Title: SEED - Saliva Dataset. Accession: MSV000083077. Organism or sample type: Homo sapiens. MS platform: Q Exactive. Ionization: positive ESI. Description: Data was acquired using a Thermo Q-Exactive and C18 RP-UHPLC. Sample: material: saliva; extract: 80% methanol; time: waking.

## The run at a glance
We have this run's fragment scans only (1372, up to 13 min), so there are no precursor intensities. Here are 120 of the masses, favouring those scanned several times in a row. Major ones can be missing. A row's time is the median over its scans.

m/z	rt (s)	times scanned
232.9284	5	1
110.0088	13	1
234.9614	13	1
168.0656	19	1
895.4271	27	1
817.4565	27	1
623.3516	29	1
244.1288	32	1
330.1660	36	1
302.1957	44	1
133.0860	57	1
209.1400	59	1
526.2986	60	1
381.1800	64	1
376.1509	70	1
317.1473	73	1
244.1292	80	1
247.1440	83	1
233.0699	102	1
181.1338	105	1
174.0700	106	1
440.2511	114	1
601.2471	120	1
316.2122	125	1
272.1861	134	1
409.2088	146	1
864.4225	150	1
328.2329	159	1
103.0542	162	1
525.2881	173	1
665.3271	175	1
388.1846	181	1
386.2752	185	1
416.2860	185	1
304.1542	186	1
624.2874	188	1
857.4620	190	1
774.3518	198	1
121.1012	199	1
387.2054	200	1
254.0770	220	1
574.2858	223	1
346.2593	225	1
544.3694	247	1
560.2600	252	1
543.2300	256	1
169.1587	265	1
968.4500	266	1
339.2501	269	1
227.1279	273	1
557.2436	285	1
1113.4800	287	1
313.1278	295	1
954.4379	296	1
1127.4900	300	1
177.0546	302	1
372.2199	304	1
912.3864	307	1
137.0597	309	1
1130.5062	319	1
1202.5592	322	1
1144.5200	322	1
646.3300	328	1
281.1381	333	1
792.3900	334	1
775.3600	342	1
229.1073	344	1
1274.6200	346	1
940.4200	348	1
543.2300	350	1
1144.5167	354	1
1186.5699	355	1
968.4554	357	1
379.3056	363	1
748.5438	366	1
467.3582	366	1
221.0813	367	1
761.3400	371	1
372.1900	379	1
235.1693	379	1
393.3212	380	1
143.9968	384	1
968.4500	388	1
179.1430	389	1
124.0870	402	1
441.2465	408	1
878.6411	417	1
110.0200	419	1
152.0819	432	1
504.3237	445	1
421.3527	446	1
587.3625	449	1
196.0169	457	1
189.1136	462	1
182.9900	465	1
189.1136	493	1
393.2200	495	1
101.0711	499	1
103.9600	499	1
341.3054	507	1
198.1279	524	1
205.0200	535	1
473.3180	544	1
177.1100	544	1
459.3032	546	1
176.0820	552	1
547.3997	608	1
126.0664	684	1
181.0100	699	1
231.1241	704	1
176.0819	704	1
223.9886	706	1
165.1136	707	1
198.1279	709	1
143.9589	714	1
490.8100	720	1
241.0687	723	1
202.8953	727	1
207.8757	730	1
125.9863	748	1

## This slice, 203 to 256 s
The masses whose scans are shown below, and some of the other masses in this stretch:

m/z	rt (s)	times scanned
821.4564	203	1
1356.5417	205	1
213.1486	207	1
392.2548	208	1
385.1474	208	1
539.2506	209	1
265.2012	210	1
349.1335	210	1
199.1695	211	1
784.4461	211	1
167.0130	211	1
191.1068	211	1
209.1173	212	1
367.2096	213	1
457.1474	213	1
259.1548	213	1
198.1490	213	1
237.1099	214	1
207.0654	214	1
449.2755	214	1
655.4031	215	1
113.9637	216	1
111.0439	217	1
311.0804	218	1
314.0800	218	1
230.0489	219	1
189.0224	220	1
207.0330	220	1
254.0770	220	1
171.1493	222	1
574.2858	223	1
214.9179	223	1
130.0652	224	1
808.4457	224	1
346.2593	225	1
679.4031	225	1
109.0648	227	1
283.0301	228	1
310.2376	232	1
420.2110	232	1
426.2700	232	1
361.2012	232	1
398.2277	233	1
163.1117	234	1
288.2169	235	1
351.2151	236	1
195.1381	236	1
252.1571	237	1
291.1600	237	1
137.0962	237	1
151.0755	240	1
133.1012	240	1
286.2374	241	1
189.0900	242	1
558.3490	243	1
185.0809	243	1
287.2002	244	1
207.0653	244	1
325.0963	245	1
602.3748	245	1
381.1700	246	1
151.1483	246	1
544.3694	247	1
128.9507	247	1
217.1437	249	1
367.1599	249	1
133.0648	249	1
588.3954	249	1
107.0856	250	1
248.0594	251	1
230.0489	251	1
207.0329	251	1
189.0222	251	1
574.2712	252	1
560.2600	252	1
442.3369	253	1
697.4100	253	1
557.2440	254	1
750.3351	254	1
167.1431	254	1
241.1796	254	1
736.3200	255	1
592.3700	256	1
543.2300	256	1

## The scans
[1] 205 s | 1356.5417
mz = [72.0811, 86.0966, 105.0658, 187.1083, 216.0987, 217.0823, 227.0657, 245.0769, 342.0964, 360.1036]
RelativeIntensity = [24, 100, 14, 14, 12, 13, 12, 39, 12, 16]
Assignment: By mass alone: 105.0658 C3H9N2O2+, 86.0966 C5H12N+, 72.0811 C4H10N+. Formula: undetermined. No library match.

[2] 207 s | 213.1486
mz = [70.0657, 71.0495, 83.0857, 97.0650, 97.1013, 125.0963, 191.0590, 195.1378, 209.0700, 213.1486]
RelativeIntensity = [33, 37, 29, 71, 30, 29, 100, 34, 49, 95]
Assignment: Neutral losses: H2O to 195.1378. By mass alone: 125.0963 C8H13O+, 97.1013 C7H13+, 97.0650 C6H9O+, 83.0857 C6H11+, 71.0495 C4H7O+. Formula: undetermined. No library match.

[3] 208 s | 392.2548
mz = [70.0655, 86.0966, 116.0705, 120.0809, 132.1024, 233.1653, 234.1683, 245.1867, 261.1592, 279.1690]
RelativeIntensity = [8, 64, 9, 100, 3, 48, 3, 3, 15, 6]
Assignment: Ion C21H34N3O4+, likely [M+H]+ of C21H33N3O4; structure open. Confidence 0.98.
Chance of each structure for C21H33N3O4 [M+H]+:
  Ile-Phe-Ile, CCC(C)C(N)C(=O)NC(Cc1ccccc1)C(=O)NC(C(=O)O)C(C)CC (0.09)
  Leu-Phe-Ile, CCC(C)C(NC(=O)C(Cc1ccccc1)NC(=O)C(N)CC(C)C)C(=O)O (0.07)
  Leu-Phe-Leu, CC(C)CC(N)C(=O)NC(Cc1ccccc1)C(=O)NC(CC(C)C)C(=O)O (0.05)
  Ile-Phe-Leu, CCC(C)C(N)C(=O)NC(Cc1ccccc1)C(=O)NC(CC(C)C)C(=O)O (0.03)
  none of these (0.76)
Fragment ions:
  261.1592 = C15H21N2O2+ loss of C6H13NO2
  233.1653 = C14H21N2O+ loss of C7H13NO3
  120.0809 = C8H10N+
  116.0705 = C5H10NO2+
  86.0966 = C5H12N+
  70.0655 = C4H8N+

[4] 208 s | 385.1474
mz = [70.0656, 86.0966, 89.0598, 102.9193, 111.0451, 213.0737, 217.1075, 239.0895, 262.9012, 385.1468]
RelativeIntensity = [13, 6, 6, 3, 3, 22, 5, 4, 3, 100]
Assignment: Neutral losses: C6H10O4 to 239.0895. By mass alone: 89.0598 C4H9O2+, 86.0966 C5H12N+, 70.0656 C4H8N+. Formula: undetermined. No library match.

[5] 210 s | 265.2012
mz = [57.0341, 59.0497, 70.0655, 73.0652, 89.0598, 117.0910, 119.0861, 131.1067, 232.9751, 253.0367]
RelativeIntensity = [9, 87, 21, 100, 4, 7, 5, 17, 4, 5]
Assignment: By mass alone: 131.1067 C7H15O2+, 117.0910 C6H13O2+, 73.0652 C4H9O+, 70.0655 C4H8N+, 59.0497 C3H7O+, 57.0341 C3H5O+. Formula: undetermined. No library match.

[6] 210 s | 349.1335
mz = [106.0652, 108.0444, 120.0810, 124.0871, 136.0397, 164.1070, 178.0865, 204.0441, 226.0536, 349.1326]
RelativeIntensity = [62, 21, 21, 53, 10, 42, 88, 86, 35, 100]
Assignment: Tentatively Cc1cc(C)nc(NS(=O)(=O)c2ccc(NC(=O)C(C)C)cc2)n1 or a related isomer (C16H20N4O3S, [M+H]+). Confidence 0.51. Class: Benzene and substituted derivatives.
Fragment ions:
  349.1326 = precursor
  226.0536 = C10H12NO3S+ loss of C6H9N3
  178.0865 = C10H12NO2+ loss of C6H9N3OS
  164.1070 = C10H14NO+ loss of C6H7N3O2S
  136.0397 = C7H6NO2+
  124.0871 = C6H10N3+
  120.0810 = C8H10N+
  108.0444 = C6H6NO+
  106.0652 = C7H8N+

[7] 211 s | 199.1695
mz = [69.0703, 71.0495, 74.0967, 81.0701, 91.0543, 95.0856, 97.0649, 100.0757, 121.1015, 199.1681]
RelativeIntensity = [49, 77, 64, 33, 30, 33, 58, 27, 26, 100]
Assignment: Ion C12H23O2+, likely [M+H]+ of C12H22O2; structure open. Confidence 0.92.
Fragment ions:
  199.1681 = precursor
  121.1015 = C9H13+
  97.0649 = C6H9O+ loss of C6H14O
  95.0856 = C7H11+ loss of C5H12O2
  91.0543 = C7H7+
  81.0701 = C6H9+ loss of C6H14O2
  71.0495 = C4H7O+ loss of C8H16O
  69.0703 = C5H9+ loss of C7H14O2

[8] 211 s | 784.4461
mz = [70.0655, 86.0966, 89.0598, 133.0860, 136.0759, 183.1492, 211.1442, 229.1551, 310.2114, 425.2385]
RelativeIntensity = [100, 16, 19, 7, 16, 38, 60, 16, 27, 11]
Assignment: Ion C36H62N7O12+, likely [M+H]+ of C36H61N7O12; structure open. Confidence 0.80.
Fragment ions:
  229.1551 = C11H21N2O3+
  211.1442 = C11H19N2O2+
  183.1492 = C10H19N2O+
  136.0759 = C8H10NO+
  133.0860 = C6H13O3+
  89.0598 = C4H9O2+
  86.0966 = C5H12N+
  70.0655 = C4H8N+

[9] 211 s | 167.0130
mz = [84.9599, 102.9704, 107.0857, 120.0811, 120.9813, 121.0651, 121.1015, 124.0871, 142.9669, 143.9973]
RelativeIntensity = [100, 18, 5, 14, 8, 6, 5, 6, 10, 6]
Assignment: Reads as calcium adduct ion (CaC5H7N2O2+). A better scan would help confirm this. Confidence 0.84.

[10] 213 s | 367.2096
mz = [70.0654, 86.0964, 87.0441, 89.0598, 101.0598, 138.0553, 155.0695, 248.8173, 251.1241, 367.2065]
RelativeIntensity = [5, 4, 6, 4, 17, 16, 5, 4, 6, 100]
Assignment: By mass alone: 138.0553 C7H8NO2+, 101.0598 C5H9O2+, 89.0598 C4H9O2+, 87.0441 C4H7O2+, 86.0964 C5H12N+, 70.0654 C4H8N+. Formula: undetermined. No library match.

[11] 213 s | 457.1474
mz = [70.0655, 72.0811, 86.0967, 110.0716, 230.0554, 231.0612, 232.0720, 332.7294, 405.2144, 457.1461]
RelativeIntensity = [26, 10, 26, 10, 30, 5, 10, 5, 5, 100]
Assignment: By mass alone: 110.0716 C5H8N3+, 86.0967 C5H12N+, 72.0811 C4H10N+, 70.0655 C4H8N+. Candidate ion formulas, none certain: C20H21N6O7+ 0.08. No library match.

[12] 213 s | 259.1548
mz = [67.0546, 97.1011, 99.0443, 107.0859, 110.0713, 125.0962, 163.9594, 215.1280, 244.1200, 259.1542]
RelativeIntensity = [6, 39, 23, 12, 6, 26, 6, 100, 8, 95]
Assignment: Tentatively 1,4,7-trioxacyclohexadecane-8,16-dione, O=C1CCCCCCCC(=O)OCCOCCO1 (C13H22O5, [M+H]+). Confidence 0.52.
Chance of each structure:
  1,4,7-trioxacyclohexadecane-8,16-dione, O=C1CCCCCCCC(=O)OCCOCCO1 as [M+H]+ (0.52)
  9-[2-(2-hydroxyethoxy)ethoxy]-9-oxononanoic acid, O=C(O)CCCCCCCC(=O)OCCOCCO as [M+H-H2O]+ (0.05)
  bis(2-hydroxyethyl) nonanedioate, O=C(CCCCCCCC(=O)OCCO)OCCO as [M+H-H2O]+ (0.04)
  none of these (0.39)
Fragment ions:
  259.1542 = precursor
  215.1280 = C11H19O4+ loss of C2H4O
  125.0962 = C8H13O+ loss of C5H10O4
  107.0859 = C8H11+ loss of C5H12O5
  99.0443 = C5H7O2+ loss of C8H16O3
  97.1011 = C7H13+ loss of C6H10O5
  67.0546 = C5H7+ loss of C8H16O5

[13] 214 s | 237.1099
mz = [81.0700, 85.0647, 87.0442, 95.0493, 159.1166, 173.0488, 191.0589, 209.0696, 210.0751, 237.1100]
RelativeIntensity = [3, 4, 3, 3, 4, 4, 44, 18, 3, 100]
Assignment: The ion is C11H18NaO4+. This ion alone may not settle the call.

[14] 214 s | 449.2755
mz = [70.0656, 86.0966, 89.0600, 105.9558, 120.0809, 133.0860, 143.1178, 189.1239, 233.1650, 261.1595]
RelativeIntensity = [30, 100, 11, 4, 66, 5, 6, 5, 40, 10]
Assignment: Ion C23H37N4O5+, likely [M+H]+ of C23H36N4O5; structure open. Confidence 0.96.
Fragment ions:
  261.1595 = C15H21N2O2+ loss of C8H16N2O3
  233.1650 = C14H21N2O+
  189.1239 = C8H17N2O3+
  143.1178 = C7H15N2O+
  120.0809 = C8H10N+
  86.0966 = C5H12N+
  70.0656 = C4H8N+

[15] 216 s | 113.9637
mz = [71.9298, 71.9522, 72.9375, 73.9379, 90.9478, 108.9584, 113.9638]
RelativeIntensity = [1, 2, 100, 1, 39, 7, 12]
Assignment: Reads as iron adduct ion (FeC2H4NO+). Confidence 0.97.

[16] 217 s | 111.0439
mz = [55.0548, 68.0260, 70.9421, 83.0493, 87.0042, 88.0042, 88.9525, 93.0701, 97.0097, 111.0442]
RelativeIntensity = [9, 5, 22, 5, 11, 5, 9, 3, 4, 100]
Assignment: Ion C6H7O2+, likely [M+H]+ of C6H6O2; structure open.

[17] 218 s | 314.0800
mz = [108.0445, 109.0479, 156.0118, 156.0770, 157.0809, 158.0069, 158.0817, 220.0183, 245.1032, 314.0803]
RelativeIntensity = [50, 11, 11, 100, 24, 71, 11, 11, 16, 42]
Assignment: By mass alone: 156.0770 C6H10N3O2+, 108.0445 C6H6NO+. Formula: undetermined. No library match.

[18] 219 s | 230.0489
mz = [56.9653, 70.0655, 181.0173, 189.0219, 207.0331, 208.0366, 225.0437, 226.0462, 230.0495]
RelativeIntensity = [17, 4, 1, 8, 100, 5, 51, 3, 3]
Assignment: Likely siloxane background ion. Confidence 0.95.

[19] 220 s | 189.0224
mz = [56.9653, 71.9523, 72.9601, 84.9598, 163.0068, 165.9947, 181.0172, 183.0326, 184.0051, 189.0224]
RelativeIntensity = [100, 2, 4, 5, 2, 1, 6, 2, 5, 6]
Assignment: Likely inorganic or metal-containing ion. A better scan would help confirm this. Confidence 0.78.

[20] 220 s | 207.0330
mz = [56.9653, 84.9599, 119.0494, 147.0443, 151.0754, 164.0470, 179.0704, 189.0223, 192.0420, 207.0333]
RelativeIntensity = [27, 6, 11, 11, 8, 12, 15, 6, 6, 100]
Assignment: Reads as calcium adduct ion (CaC9H11O3+). Confidence 0.61.

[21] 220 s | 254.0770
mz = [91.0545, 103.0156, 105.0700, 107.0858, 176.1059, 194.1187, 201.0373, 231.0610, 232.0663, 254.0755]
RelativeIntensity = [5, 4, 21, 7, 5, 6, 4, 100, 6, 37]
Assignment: By mass alone: 105.0700 C8H9+. Formula: undetermined. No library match.

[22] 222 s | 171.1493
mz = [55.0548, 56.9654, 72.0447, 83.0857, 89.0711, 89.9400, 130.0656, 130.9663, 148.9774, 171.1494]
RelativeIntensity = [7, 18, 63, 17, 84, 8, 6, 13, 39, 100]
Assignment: Tentatively 3-Cyclohexyl-1,1-dimethylurea, CN(C)C(=O)NC1CCCCC1 (C9H18N2O, [M+H]+). Confidence 0.57.
Chance of each structure for C9H18N2O [M+H]+:
  3-Cyclohexyl-1,1-dimethylurea, CN(C)C(=O)NC1CCCCC1 (0.57)
  none of these (0.43)
Fragment ions:
  171.1494 = precursor
  89.0711 = C3H9N2O+ loss of C6H10
  83.0857 = C6H11+ loss of C3H8N2O
  72.0447 = C3H6NO+ loss of C6H13N
  55.0548 = C4H7+ loss of C5H12N2O

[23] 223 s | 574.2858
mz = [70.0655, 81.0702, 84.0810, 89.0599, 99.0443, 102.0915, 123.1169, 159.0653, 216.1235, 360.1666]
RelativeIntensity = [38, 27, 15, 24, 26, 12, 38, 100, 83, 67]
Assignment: Best ion formula, uncertain: C27H44NO12+. Confidence 0.78.
Fragment ions:
  360.1666 = C16H26NO8+
  216.1235 = C10H18NO4+
  159.0653 = C7H11O4+
  123.1169 = C9H15+
  102.0915 = C5H12NO+
  99.0443 = C5H7O2+
  89.0599 = C4H9O2+
  84.0810 = C5H10N+
  81.0702 = C6H9+
  70.0655 = C4H8N+

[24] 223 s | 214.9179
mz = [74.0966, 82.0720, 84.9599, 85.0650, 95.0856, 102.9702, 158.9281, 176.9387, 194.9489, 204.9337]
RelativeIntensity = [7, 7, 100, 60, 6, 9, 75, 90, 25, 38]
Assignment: Likely inorganic or metal-containing ion. Confidence 0.80.

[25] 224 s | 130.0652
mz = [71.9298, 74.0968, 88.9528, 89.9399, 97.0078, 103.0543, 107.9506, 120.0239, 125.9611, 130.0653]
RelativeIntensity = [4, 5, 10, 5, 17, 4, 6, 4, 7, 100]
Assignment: Best ion formula, uncertain: C9H8N+. A better scan would help confirm this.

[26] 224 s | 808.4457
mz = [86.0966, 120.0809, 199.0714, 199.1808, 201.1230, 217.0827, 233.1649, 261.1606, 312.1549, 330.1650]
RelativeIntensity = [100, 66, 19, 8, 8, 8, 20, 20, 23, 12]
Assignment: Ion C38H62N7O12+, likely [M+H]+ of C38H61N7O12; structure open. Confidence 0.88.
Fragment ions:
  312.1549 = C14H22N3O5+
  261.1606 = C15H21N2O2+
  233.1649 = C14H21N2O+
  201.1230 = C9H17N2O3+
  199.1808 = C11H23N2O+
  199.0714 = C8H11N2O4+
  120.0809 = C8H10N+
  86.0966 = C5H12N+

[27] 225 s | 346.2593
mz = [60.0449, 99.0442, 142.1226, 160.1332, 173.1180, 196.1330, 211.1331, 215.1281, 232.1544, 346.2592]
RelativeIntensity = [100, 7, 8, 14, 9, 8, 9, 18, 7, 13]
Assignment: Best ion formula, uncertain: C18H36NO5+. A better scan would help confirm this. Confidence 0.75.
Fragment ions:
  346.2592 = precursor
  232.1544 = C11H22NO4+ loss of C7H14O
  215.1281 = C11H19O4+ loss of C7H17NO
  173.1180 = C9H17O3+ loss of C9H19NO2
  160.1332 = C8H18NO2+ loss of C10H18O3
  142.1226 = C8H16NO+
  99.0442 = C5H7O2+
  60.0449 = C2H6NO+

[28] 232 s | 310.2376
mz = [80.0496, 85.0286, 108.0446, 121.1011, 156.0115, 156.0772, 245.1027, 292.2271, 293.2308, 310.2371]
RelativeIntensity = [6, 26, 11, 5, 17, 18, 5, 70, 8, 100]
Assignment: Best ion formula, uncertain: C18H32NO3+. This ion alone may not settle the call. Confidence 0.83.
Fragment ions:
  310.2371 = precursor
  292.2271 = C18H30NO2+ loss of H2O
  121.1011 = C9H13+ loss of C9H19NO3
  108.0446 = C6H6NO+
  85.0286 = C4H5O2+
  80.0496 = C5H6N+

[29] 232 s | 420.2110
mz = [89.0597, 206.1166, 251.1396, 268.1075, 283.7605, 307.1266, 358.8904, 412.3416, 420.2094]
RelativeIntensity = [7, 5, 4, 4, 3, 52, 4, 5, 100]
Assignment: Best ion formula, uncertain: C19H31N3NaO6+. Confidence 0.51.
Fragment ions:
  420.2094 = precursor
  307.1266 = C13H20N2NaO5+ loss of C6H11NO
  251.1396 = C13H19N2O3+ loss of C6H12NNaO3
  89.0597 = C4H9O2+

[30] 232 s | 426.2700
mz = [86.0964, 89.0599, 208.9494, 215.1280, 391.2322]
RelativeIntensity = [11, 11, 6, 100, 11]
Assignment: Ion C19H40NO9+, likely [M+NH4]+ of C19H36O9; structure open. A better scan would help confirm this. Confidence 0.81.
Chance of each structure for C19H36O9 [M+NH4]+:
  O=C(O)CCCCCCCC(=O)OCCOCCOCCOCCOCCO (in silico) (0.13)
  none of these (0.87)
Fragment ions:
  391.2322 = C19H35O8+ loss of H2O + NH3
  215.1280 = C11H19O4+
  89.0599 = C4H9O2+

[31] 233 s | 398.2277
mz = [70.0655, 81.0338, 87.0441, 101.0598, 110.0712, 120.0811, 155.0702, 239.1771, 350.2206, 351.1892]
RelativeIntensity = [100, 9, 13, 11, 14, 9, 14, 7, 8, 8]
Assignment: By mass alone: 155.0702 C8H11O3+, 120.0811 C8H10N+, 110.0712 C5H8N3+, 101.0598 C5H9O2+, 87.0441 C4H7O2+, 81.0338 C5H5O+, 70.0655 C4H8N+. Formula: undetermined. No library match.

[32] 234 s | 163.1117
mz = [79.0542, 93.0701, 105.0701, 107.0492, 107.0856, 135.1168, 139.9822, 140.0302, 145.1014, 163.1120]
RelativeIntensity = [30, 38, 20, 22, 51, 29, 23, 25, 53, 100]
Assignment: The ion is C11H15O+. Confidence 1.00.
Fragment ions:
  163.1120 = precursor
  145.1014 = C11H13+ loss of H2O
  135.1168 = C10H15+ loss of CO
  107.0856 = C8H11+ loss of C3H4O
  107.0492 = C7H7O+ loss of C4H8
  105.0701 = C8H9+ loss of C3H6O
  93.0701 = C7H9+ loss of C4H6O
  79.0542 = C6H7+ loss of C5H8O

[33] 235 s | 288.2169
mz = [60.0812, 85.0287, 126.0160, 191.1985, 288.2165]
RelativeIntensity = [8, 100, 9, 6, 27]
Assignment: The ion is C15H30NO4+. Confidence 1.00. Class: Fatty Acyls.
Fragment ions:
  288.2165 = precursor
  85.0287 = C4H5O2+
  60.0812 = C3H10N+

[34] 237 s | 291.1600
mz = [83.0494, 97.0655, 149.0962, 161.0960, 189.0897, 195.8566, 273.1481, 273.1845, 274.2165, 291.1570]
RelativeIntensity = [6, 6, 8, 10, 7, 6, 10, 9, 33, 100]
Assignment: By mass alone: 149.0962 C10H13O+, 97.0655 C6H9O+, 83.0494 C5H7O+. Formula: undetermined. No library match.

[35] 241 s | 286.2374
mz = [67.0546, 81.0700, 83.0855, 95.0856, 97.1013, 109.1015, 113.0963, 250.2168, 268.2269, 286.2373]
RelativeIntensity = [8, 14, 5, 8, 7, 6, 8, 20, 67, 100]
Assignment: Ion C16H32NO3+, likely [M+H]+ of C16H31NO3; structure open. Confidence 0.83.
Fragment ions:
  286.2373 = precursor
  268.2269 = C16H30NO2+ loss of H2O
  250.2168 = C16H28NO+ loss of 2 H2O
  113.0963 = C7H13O+ loss of C9H19NO2
  109.1015 = C8H13+ loss of C8H19NO3
  97.1013 = C7H13+ loss of C9H19NO3
  95.0856 = C7H11+ loss of C9H21NO3
  83.0855 = C6H11+
  81.0700 = C6H9+
  67.0546 = C5H7+

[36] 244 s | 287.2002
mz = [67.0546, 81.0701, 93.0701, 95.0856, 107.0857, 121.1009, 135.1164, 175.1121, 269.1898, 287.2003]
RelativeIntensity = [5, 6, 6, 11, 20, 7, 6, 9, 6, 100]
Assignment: The ion is C19H27O2+. Confidence 0.98.
Fragment ions:
  287.2003 = precursor
  269.1898 = C19H25O+ loss of H2O
  175.1121 = C12H15O+ loss of C7H12O
  135.1164 = C10H15+ loss of C9H12O2
  121.1009 = C9H13+ loss of C10H14O2
  107.0857 = C8H11+ loss of C11H16O2
  95.0856 = C7H11+ loss of C12H16O2
  93.0701 = C7H9+ loss of C12H18O2
  81.0701 = C6H9+
  67.0546 = C5H7+

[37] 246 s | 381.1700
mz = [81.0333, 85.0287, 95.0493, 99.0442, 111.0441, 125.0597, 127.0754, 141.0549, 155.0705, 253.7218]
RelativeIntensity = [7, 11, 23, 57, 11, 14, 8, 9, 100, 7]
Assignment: Formula only (level 4): C23H24O5, [M+H]+.
Fragment ions:
  155.0705 = C8H11O3+
  141.0549 = C7H9O3+
  127.0754 = C7H11O2+
  125.0597 = C7H9O2+
  111.0441 = C6H7O2+
  99.0442 = C5H7O2+
  95.0493 = C6H7O+
  85.0287 = C4H5O2+
  81.0333 = C5H5O+

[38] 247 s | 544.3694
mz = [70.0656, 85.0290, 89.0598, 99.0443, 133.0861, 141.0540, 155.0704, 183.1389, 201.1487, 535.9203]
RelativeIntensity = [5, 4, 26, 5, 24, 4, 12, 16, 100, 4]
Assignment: Ion C25H54NO11+, likely [M+NH4]+ of C25H50O11; structure open. Confidence 0.96.
Chance of each structure for C25H50O11 [M+NH4]+:
  O=C(CCCCCCCCO)OCCOCCOCCOCCOCCOCCOCCOCCO (in silico) (0.19)
  none of these (0.81)
Fragment ions:
  201.1487 = C11H21O3+
  183.1389 = C11H19O2+
  155.0704 = C8H11O3+
  133.0861 = C6H13O3+
  99.0443 = C5H7O2+
  89.0598 = C4H9O2+

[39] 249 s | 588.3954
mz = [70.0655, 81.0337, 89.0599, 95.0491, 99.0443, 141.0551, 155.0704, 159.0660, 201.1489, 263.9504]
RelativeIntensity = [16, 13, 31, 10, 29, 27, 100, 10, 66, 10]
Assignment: Best ion formula, uncertain: C27H58NO12+. Confidence 0.61.
Fragment ions:
  201.1489 = C11H21O3+
  159.0660 = C7H11O4+
  155.0704 = C8H11O3+
  141.0551 = C7H9O3+
  99.0443 = C5H7O2+
  95.0491 = C6H7O+
  89.0599 = C4H9O2+
  81.0337 = C5H5O+
  70.0655 = C4H8N+

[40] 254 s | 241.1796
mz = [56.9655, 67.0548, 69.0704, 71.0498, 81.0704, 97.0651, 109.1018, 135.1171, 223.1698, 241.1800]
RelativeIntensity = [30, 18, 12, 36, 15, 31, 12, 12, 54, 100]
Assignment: The ion is C14H25O3+. Confidence 0.99.
Fragment ions:
  241.1800 = precursor
  223.1698 = C14H23O2+ loss of H2O
  135.1171 = C10H15+ loss of C4H10O3
  109.1018 = C8H13+ loss of C6H12O3
  97.0651 = C6H9O+ loss of C8H16O2
  81.0704 = C6H9+ loss of C8H16O3
  71.0498 = C4H7O+ loss of C10H18O2
  69.0704 = C5H9+ loss of C9H16O3
  67.0548 = C5H7+ loss of C9H18O3

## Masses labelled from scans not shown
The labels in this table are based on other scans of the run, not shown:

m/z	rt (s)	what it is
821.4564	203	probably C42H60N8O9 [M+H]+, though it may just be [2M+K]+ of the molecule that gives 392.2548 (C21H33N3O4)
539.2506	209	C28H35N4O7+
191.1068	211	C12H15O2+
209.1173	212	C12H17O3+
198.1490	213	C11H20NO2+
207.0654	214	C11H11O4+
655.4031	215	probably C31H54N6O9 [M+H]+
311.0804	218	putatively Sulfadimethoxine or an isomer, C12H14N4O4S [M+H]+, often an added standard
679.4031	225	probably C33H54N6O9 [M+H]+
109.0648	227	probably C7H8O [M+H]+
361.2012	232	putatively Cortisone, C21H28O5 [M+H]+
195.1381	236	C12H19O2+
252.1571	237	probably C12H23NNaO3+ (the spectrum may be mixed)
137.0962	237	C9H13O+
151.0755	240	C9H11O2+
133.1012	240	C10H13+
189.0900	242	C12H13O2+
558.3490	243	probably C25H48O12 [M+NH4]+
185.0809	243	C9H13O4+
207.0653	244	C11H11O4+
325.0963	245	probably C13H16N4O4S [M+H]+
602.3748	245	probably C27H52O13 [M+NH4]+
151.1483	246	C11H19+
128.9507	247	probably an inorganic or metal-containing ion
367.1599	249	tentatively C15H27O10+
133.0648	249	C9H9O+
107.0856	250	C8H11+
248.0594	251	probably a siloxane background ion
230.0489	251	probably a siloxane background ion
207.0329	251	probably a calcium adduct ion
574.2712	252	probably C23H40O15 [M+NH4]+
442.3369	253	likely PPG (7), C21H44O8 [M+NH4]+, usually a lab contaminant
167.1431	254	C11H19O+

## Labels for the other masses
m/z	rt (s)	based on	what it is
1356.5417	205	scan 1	unknown
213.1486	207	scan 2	unknown
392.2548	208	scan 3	probably C21H33N3O4 [M+H]+
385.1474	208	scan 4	unknown
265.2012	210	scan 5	unknown
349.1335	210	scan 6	tentatively Cc1cc(C)nc(NS(=O)(=O)c2ccc(NC(=O)C(C)C)cc2)n1 or an isomer, C16H20N4O3S [M+H]+
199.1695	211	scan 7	probably C12H22O2 [M+H]+
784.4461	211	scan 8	probably C36H61N7O12 [M+H]+
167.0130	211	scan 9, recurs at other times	probably a calcium adduct ion (perhaps background, or a peak's tail)
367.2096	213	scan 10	unknown
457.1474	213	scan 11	unknown
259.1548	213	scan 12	tentatively 1,4,7-trioxacyclohexadecane-8,16-dione, C13H22O5 [M+H]+, usually a lab contaminant
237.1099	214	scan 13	probably C11H18NaO4+
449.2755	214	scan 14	probably C23H36N4O5 [M+H]+
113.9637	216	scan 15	probably an iron adduct ion
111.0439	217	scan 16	probably C6H6O2 [M+H]+
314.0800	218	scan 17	unknown
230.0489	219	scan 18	probably a siloxane background ion
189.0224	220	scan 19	probably an inorganic or metal-containing ion
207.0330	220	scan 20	probably a calcium adduct ion
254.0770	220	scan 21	unknown
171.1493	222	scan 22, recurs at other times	tentatively 3-Cyclohexyl-1,1-dimethylurea, C9H18N2O [M+H]+ (perhaps background, or a peak's tail)
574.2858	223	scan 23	tentatively C27H44NO12+
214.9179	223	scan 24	probably an inorganic or metal-containing ion
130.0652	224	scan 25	tentatively C9H8N+
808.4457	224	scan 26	probably C38H61N7O12 [M+H]+
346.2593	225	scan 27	tentatively C18H36NO5+
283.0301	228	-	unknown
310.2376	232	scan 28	tentatively C18H32NO3+
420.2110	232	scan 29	tentatively C19H31N3NaO6+
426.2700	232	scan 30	probably C19H36O9 [M+NH4]+
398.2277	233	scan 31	unknown
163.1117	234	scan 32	C11H15O+
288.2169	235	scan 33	C15H30NO4+
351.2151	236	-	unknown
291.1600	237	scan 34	unknown
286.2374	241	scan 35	probably C16H31NO3 [M+H]+
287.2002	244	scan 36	C19H27O2+
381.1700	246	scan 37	probably C23H24O5 [M+H]+
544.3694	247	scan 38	probably C25H50O11 [M+NH4]+
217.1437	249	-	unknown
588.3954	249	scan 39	tentatively C27H58NO12+
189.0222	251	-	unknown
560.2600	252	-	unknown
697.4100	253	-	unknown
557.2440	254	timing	probably [M+H]+ of the molecule that gives 574.2712 (C23H40O15)
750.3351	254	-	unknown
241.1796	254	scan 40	C14H25O3+
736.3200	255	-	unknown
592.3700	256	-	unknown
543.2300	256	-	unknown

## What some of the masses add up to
- At 252 s, 2 masses probably come from one molecule, C23H40O15: 574.2712 [M+NH4]+ and 557.2440 [M+H]+.